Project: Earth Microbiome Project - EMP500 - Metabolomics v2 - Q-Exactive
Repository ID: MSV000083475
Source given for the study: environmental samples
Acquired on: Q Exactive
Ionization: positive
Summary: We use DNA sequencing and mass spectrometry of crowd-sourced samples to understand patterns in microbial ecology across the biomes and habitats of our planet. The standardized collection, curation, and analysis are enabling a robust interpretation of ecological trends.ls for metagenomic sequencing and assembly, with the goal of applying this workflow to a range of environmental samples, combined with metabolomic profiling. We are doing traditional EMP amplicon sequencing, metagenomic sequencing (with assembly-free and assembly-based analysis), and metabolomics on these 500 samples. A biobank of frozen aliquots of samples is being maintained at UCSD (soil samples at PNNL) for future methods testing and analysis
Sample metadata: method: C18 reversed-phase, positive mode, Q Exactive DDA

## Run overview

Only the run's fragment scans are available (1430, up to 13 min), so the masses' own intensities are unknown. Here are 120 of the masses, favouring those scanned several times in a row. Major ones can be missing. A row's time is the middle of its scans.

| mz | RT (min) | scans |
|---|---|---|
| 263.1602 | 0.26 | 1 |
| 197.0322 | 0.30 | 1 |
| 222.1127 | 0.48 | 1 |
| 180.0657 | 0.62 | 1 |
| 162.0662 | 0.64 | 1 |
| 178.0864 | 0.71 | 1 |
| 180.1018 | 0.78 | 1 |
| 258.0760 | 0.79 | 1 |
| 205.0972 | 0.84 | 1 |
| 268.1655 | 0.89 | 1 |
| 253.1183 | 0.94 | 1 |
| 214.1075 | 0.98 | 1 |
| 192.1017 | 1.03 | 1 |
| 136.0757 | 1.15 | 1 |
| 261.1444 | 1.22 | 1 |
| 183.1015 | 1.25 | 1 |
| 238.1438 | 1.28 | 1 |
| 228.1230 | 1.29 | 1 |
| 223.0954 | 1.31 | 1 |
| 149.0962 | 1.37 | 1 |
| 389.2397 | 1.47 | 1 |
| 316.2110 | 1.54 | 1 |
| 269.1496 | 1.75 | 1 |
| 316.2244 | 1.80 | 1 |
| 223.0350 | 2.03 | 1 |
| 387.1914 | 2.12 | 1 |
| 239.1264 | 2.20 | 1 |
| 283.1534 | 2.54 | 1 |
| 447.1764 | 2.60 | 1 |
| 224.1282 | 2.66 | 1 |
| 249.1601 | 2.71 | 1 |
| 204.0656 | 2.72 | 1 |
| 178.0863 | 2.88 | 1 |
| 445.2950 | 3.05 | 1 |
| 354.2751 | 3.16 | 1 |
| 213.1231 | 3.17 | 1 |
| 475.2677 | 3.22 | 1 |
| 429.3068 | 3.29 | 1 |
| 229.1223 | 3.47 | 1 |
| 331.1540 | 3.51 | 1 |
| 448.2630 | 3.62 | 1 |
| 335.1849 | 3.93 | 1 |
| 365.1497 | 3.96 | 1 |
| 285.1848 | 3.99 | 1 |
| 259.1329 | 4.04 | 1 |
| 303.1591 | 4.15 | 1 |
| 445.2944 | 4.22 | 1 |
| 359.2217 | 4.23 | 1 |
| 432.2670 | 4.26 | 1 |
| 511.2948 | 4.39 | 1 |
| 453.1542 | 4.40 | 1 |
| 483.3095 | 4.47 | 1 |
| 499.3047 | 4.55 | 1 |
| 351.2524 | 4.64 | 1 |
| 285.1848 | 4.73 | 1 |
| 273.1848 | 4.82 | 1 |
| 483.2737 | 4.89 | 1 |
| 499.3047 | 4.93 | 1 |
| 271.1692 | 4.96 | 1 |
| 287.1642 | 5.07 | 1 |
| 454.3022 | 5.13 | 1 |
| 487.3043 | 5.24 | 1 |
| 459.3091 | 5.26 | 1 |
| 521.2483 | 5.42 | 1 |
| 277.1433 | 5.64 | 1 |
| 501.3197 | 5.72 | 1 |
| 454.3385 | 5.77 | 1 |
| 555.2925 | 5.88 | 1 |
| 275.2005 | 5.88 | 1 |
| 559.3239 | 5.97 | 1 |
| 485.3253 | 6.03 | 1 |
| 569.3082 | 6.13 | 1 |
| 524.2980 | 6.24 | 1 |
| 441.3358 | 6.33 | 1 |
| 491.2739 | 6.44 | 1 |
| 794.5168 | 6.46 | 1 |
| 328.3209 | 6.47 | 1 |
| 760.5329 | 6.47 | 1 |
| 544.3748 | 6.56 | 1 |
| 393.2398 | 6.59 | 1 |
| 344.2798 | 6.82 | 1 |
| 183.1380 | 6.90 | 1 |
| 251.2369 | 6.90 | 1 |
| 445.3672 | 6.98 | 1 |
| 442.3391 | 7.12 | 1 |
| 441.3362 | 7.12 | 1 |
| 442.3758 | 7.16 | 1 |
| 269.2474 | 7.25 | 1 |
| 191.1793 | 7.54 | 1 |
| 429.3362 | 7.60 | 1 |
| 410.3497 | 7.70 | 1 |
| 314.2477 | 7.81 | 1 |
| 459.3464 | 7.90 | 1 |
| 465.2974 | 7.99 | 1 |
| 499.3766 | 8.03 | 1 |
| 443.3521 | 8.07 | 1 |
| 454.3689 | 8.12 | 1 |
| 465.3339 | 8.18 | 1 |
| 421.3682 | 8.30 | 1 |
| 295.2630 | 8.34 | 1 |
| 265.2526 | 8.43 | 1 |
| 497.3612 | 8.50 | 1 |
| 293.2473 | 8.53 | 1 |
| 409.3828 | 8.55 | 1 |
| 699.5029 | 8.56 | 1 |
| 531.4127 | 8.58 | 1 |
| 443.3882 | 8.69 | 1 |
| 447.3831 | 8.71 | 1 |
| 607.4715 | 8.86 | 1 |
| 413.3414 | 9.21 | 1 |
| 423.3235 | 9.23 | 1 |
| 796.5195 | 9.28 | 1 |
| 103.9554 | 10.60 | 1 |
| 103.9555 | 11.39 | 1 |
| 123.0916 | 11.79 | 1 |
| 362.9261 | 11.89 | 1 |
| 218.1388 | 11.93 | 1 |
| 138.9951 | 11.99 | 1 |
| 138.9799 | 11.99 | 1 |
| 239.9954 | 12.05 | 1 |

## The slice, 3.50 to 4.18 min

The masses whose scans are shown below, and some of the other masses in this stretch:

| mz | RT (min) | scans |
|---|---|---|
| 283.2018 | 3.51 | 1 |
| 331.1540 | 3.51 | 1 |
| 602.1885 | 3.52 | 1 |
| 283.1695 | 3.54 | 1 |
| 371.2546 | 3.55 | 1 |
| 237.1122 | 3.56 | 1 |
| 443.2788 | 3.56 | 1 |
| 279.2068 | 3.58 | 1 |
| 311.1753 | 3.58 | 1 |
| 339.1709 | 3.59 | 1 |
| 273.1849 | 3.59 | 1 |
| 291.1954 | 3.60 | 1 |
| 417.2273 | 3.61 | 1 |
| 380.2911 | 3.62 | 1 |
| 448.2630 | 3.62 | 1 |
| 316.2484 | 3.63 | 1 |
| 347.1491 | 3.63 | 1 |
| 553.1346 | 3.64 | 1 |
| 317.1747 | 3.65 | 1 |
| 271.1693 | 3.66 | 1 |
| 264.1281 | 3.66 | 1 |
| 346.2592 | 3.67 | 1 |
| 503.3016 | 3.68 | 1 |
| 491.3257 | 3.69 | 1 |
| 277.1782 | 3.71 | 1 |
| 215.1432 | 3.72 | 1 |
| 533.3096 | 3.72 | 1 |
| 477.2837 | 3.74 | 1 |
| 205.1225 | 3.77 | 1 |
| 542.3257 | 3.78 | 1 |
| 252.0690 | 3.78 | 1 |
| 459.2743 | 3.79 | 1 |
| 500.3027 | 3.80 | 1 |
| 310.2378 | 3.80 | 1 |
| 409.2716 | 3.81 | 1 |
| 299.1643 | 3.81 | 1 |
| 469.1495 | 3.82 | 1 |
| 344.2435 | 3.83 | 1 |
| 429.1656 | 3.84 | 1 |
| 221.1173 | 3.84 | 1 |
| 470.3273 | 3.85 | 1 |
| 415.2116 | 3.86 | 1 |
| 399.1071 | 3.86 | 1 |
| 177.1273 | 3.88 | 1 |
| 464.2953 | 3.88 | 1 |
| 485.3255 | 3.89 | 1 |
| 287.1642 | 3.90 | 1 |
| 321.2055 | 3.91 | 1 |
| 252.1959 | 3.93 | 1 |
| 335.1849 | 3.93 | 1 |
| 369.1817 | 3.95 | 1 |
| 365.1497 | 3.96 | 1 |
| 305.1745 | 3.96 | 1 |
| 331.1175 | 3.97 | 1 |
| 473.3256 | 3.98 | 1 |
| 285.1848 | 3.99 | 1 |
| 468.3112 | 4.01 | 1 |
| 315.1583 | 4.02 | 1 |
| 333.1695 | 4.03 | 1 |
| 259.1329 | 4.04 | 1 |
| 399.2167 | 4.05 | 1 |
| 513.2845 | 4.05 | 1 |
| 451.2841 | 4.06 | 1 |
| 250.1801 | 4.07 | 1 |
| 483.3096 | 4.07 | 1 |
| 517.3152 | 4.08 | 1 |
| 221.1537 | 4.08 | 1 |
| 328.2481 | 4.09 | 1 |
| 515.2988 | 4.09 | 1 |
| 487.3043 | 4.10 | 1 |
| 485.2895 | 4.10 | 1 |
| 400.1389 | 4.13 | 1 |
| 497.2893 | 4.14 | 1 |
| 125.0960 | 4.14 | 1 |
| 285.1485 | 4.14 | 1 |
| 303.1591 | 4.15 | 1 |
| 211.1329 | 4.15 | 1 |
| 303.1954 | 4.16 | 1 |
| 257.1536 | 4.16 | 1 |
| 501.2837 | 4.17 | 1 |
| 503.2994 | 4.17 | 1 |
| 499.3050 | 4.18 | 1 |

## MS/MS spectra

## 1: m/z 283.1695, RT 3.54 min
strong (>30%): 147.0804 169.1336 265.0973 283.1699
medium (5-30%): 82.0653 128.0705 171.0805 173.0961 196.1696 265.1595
Mass differences fit H2O to 265.1595. Ion formula C19H23O2+; adduct and structure open. Some main peaks are unassigned, so the spectrum may be mixed.

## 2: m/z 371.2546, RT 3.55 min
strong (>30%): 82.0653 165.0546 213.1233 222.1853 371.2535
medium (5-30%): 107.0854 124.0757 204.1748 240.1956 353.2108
Small ions: 124.0757 C7H10NO+, 107.0854 C8H11+, 82.0653 C5H8N+. Ranked ion formulas (unconfirmed): C19H35N2O5+ 0.28. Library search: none.

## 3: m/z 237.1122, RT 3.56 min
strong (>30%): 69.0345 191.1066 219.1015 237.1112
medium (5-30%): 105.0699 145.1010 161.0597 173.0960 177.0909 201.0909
Ion formula C13H17O4+; adduct and structure open. Estimated probability 1.00.

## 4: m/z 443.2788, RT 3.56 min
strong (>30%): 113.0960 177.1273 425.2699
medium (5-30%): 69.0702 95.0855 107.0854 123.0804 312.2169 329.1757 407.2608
Ion formula C27H39O5+; adduct and structure open. Estimated probability 0.97.

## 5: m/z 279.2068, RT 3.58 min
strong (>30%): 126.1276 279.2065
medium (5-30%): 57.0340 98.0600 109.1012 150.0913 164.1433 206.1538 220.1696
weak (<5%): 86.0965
Best ion formula, uncertain: C16H27N2O2+. Estimated probability 0.67.

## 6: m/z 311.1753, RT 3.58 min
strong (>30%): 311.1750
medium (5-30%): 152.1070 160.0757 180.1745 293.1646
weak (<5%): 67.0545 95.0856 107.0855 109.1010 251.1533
Likely formula C19H22N2O2 ([M+H]+, ion C19H23N2O2+). Estimated probability 0.82.
Candidates for C19H22N2O2 [M+H]+, with the chance of each: CCC12CCCN3CCC4(C(=O)c5ccccc5N4C(=O)C1)C32 0.12; CC(=O)C1CC2CC3C4=Nc5ccccc5C4(O)CCN(C2)C13 0.11; CCC1CC2CC3C4=Nc5ccccc5C4(O)CCN(C2=O)C13 (in silico) 0.08; something else 0.69

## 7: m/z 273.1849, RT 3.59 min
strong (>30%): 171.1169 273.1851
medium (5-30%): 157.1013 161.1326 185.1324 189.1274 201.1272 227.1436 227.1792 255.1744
Ion formula C18H25O2+; adduct and structure open. Estimated probability 0.99.

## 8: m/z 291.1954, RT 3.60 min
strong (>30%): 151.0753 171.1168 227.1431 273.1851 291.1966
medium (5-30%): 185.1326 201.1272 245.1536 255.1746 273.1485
Ion formula C18H27O3+; adduct and structure open. Estimated probability 0.99.

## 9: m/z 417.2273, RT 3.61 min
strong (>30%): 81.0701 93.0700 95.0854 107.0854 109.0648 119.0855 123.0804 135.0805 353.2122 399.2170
Ion formula C24H33O6+; adduct and structure open. Estimated probability 1.00.

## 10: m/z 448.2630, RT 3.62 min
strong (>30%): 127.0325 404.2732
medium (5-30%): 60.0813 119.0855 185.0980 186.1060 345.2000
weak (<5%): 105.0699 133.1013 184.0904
Mass differences fit CO2 to 404.2732. Small ions: 119.0855 C9H11+, 60.0813 C3H10N+. Ranked ion formulas (unconfirmed): C24H38N3O3S+ 0.58. The first would be C24H37N3O3S as [M+H]+. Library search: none.

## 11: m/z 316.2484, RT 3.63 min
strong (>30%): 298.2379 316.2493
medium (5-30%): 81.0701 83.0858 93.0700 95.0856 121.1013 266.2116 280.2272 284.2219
Ion formula C17H34NO4+; adduct and structure open. Estimated probability 1.00.

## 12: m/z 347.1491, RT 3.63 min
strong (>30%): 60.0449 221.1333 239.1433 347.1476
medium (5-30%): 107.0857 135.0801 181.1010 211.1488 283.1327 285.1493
Likely formula C19H22O6 ([M+H]+, ion C19H23O6+). Estimated probability 0.92.
Candidates for C19H22O6 [M+H]+, with the chance of each: C=C1CC23CC1(O)CCC2C12C=CC(O)C(C)(C(=O)O1)C2C3OC=O 0.24; C=C1CC23CC1(O)CCC2C1=CC2OC(=O)C(C)(C2O)C1C3C(=O)O 0.09; Gibberellin A94, C=C1CC23CC1CCC2C12OC(=O)C(C)(C4OC4C1O)C2C3C(=O)O 0.07; Antheridiogen-An, C=C1C2C=C3C(C(=O)O)C4C5(C)C(=O)OC4(CCC5O)C3(CC2)C1O 0.06; C=C1CC23CC1(O)CCC2C12CCC(=O)C(C)(C(=O)O1)C2C3C(=O)O 0.05; something else 0.49

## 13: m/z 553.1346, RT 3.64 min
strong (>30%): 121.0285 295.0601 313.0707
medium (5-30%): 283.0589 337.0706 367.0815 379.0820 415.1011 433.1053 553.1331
Level 3: related to the [M+H]+ ion of Vitexin 2''-O-p-coumarate, O=C(C=Cc1ccc(O)cc1)OC1C(c2c(O)cc(O)c3c(=O)cc(-c4ccc(O)cc4)oc23)OC(CO)C(O)C1O, with -C2H2 (-26.0157 Da). Formula C28H24O12, [M+H]+. The formula is firmer than the structure.

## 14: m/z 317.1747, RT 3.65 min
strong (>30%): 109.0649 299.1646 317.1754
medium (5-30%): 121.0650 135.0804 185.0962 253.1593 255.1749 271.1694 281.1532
Ion formula C19H25O4+; adduct and structure open. Estimated probability 1.00.

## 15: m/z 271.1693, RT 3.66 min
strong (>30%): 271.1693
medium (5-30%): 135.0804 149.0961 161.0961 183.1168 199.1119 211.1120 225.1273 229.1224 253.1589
Ion formula C18H23O2+; adduct and structure open. Estimated probability 0.99.

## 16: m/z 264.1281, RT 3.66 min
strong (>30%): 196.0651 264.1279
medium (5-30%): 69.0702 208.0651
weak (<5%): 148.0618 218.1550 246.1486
Mass differences fit C4H8 to 208.0651, C5H8 to 196.0651. Tentatively CSc1nc(NCC=C(C)C)c2ncn(C)c2n1 or a related isomer (C12H17N5S, [M+H]+). Estimated probability 0.51.
Candidates for C12H17N5S [M+H]+, with the chance of each: CSc1nc(NCC=C(C)C)c2ncn(C)c2n1 0.40; CSc1nc(NCC=C(C)C)c2c(ncn2C)n1 0.09; CSc1nc(NCC=C(C)C)c2n[nH]c(C)c2n1 0.03; something else 0.48

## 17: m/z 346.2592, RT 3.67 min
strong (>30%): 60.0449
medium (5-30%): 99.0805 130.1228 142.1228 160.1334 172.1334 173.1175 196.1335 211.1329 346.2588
Ion formula C18H36NO5+; adduct and structure open. This ion alone may not settle the call. Estimated probability 0.92.

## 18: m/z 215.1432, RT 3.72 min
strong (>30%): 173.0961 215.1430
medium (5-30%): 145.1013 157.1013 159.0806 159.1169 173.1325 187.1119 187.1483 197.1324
Level 4: C15H19O+.

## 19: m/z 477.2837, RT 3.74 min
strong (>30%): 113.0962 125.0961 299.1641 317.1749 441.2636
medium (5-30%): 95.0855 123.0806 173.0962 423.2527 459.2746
Best ion formula, uncertain: C27H41O7+. Estimated probability 0.55.
Candidates for C27H40O7 [M+H]+, with the chance of each: lucidenic acid C, CC(CCC(=O)O)C1CC(=O)C2(C)C3=C(C(=O)C(O)C12C)C1(C)CCC(O)C(C)(C)C1CC3O 0.15; 20-hydroxylucidenic acid N, CC(O)(CCC(=O)O)C1CC(=O)C2(C)C3=C(C(=O)CC12C)C1(C)CCC(O)C(C)(C)C1CC3O 0.09; Lucidenic acid G, CC(CCC(=O)O)C1CC(O)C2(C)C3=C(C(=O)CC12C)C1(C)CCC(=O)C(C)(CO)C1CC3O 0.04; something else 0.72

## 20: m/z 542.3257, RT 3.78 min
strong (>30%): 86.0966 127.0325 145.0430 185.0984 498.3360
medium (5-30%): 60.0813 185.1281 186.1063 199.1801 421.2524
Mass differences fit CO2 to 498.3360. Small ions: 86.0966 C5H12N+. Ranked ion formulas (unconfirmed): C27H48N3O6S+ 0.13. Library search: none.

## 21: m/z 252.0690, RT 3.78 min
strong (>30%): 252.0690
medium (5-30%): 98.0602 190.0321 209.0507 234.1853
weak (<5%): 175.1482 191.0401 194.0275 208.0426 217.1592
Small ions: 98.0602 C5H8NO+. No confident formula. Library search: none.

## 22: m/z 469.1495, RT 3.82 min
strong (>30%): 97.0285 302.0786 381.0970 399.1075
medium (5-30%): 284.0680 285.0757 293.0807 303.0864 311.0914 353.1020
Best ion formula, uncertain: C25H25O9+. Estimated probability 0.77.

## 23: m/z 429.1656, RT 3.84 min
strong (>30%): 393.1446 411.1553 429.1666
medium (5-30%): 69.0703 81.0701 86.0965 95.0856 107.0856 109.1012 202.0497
Best ion formula, uncertain: C22H25N2O7+. Estimated probability 0.77.

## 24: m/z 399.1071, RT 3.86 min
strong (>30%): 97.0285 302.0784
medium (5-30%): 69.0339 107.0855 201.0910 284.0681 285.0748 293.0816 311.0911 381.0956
Ion formula C21H19O8+; adduct and structure open. Estimated probability 0.92.

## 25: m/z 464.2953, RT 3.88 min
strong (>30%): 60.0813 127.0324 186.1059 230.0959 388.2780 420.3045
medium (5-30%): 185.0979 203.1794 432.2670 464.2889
Mass differences fit CO2 to 420.3045. Small ions: 60.0813 C3H10N+. No confident formula. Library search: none.

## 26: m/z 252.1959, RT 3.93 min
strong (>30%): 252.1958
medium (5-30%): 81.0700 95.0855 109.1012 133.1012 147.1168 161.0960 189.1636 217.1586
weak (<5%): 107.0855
Ion formula C15H26NO2+; adduct and structure open. Estimated probability 1.00.

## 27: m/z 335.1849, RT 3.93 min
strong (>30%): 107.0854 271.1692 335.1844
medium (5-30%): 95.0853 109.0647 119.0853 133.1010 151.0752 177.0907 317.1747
Ion formula C19H27O5+; adduct and structure open. Estimated probability 0.97.

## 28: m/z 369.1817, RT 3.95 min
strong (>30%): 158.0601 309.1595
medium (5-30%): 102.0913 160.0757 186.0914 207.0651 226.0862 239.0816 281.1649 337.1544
Likely formula C21H24N2O4 ([M+H]+, ion C21H25N2O4+). Estimated probability 0.97.
Candidates for C21H24N2O4 [M+H]+, with the chance of each: CCC1CC2CC3(C(=O)OC)C4=Nc5ccccc5C4(O)CCN(C2=O)C13 0.41; something else 0.59

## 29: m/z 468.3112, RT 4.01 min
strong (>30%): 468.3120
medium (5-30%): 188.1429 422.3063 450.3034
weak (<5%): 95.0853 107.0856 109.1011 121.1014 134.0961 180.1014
Mass differences fit CH2O2 to 422.3063. Best ion formula, uncertain: C29H42NO4+. Estimated probability 0.55.

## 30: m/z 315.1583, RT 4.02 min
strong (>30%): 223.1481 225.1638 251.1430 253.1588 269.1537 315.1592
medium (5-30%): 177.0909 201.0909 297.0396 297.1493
Ion formula C19H23O4+; adduct and structure open. Estimated probability 0.98.

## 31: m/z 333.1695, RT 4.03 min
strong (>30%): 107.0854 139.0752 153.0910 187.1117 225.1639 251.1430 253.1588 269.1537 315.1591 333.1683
Ion formula C19H25O5+; adduct and structure open. Estimated probability 1.00.

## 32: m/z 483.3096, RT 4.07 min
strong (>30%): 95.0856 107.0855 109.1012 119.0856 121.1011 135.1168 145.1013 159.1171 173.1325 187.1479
Ion formula C30H43O5+; adduct and structure open. Estimated probability 0.99.

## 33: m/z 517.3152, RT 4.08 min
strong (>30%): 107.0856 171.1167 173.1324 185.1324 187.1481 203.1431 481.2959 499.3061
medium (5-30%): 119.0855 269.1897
Likely formula C30H44O7 ([M+H]+, ion C30H45O7+). Estimated probability 0.82.

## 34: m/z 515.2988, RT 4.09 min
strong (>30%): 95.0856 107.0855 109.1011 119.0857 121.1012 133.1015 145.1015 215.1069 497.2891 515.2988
Ion formula C30H43O7+; adduct and structure open. Estimated probability 1.00.

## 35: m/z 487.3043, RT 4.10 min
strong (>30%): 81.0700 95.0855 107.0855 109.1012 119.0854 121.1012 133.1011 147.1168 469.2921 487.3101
Level 3: related to the [M+H]+ ion of Alisol C monoacetate, CC(=O)OC(CC(C)C1=C2CC(O)C3C4(C)CCC(=O)C(C)(C)C4CCC3(C)C2(C)CC1=O)C1OC1(C)C, with -C3H6 (-42.0470 Da). Formula C29H42O6, [M+H]+. The scaffold is a hypothesis.

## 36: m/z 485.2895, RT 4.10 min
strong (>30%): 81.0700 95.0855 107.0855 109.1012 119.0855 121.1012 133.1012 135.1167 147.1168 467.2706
Ion formula C29H41O6+; adduct and structure open. Estimated probability 0.98.

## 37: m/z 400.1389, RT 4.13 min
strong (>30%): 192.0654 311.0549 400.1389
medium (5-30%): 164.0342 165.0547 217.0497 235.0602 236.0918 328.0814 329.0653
Ion formula C21H22NO7+; adduct and structure open. Estimated probability 0.99.

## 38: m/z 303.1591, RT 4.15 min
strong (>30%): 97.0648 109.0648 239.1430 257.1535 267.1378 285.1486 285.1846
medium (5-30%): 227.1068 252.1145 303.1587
Ion formula C18H23O4+; adduct and structure open. Estimated probability 1.00.

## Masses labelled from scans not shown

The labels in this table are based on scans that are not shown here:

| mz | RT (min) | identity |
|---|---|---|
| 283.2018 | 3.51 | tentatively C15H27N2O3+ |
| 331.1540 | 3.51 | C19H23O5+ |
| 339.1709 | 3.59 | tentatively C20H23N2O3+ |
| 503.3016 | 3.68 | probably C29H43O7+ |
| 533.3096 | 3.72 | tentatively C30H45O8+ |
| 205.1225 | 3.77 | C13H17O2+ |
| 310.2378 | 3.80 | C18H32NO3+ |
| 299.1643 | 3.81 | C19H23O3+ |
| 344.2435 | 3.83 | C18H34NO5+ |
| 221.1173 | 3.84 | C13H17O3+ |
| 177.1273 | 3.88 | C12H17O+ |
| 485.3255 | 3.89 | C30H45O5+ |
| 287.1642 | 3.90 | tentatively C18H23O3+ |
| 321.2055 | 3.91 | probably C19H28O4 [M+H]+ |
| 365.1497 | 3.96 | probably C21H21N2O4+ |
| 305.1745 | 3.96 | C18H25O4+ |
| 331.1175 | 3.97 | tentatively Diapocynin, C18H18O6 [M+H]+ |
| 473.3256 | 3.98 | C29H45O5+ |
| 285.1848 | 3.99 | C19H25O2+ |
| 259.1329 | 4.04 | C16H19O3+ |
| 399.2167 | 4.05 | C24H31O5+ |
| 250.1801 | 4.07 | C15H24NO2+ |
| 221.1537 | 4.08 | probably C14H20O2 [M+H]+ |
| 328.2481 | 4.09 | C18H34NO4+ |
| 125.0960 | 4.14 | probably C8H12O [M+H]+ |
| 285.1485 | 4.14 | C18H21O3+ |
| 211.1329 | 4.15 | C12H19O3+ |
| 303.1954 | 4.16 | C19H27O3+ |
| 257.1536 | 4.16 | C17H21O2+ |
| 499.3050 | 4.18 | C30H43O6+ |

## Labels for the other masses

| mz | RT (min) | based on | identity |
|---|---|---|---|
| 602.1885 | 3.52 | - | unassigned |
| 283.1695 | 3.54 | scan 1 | probably C19H23O2+ (the spectrum may be mixed) |
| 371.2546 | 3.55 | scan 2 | unassigned |
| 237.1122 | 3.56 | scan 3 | C13H17O4+ |
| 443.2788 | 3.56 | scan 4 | C27H39O5+ |
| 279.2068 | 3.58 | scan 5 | tentatively C16H27N2O2+ |
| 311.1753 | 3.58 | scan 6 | probably C19H22N2O2 [M+H]+ |
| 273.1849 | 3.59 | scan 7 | C18H25O2+ |
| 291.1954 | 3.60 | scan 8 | C18H27O3+ |
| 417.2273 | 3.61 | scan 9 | C24H33O6+ |
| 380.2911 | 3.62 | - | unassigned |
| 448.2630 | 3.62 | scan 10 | unassigned |
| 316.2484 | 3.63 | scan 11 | C17H34NO4+ |
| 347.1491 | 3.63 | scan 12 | probably C19H22O6 [M+H]+ |
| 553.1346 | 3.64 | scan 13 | probably C28H24O12 [M+H]+ |
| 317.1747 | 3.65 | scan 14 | C19H25O4+ |
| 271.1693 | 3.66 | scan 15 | C18H23O2+ |
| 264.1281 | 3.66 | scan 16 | tentatively CSc1nc(NCC=C(C)C)c2ncn(C)c2n1 or an isomer, C12H17N5S [M+H]+ |
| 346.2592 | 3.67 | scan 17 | probably C18H36NO5+ |
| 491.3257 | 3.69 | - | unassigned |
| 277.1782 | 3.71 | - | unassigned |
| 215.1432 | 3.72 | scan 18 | C15H19O+ |
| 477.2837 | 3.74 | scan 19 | tentatively C27H41O7+ |
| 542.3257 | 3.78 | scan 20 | unassigned |
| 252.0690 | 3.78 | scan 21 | unassigned |
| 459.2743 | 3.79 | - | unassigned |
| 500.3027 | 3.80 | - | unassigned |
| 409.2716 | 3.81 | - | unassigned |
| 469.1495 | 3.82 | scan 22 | tentatively C25H25O9+ |
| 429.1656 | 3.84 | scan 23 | tentatively C22H25N2O7+ |
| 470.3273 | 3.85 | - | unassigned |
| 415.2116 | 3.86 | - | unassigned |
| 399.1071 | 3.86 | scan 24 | C21H19O8+ |
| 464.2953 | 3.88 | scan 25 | unassigned |
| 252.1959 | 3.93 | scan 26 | C15H26NO2+ |
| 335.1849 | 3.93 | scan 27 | C19H27O5+ |
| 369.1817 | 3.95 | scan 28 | probably C21H24N2O4 [M+H]+ |
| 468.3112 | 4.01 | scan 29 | tentatively C29H42NO4+ |
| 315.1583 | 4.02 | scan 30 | C19H23O4+ |
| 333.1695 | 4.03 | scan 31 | C19H25O5+ |
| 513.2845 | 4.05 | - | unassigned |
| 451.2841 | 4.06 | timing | probably [M+H-2H2O]+ of the molecule that gives 487.3043 (C29H42O6) |
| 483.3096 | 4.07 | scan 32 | C30H43O5+ |
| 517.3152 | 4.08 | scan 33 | probably C30H44O7 [M+H]+ |
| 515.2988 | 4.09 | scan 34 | C30H43O7+ |
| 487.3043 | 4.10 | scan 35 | probably C29H42O6 [M+H]+ |
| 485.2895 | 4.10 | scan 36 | C29H41O6+ |
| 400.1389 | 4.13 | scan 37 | C21H22NO7+ |
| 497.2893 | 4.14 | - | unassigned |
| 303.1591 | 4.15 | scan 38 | C18H23O4+ |
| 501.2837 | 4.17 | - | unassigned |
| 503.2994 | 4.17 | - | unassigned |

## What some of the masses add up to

- At 4.10 min, 2 masses probably come from one molecule, C29H42O6: 487.3043 [M+H]+ and 451.2841 [M+H-2H2O]+.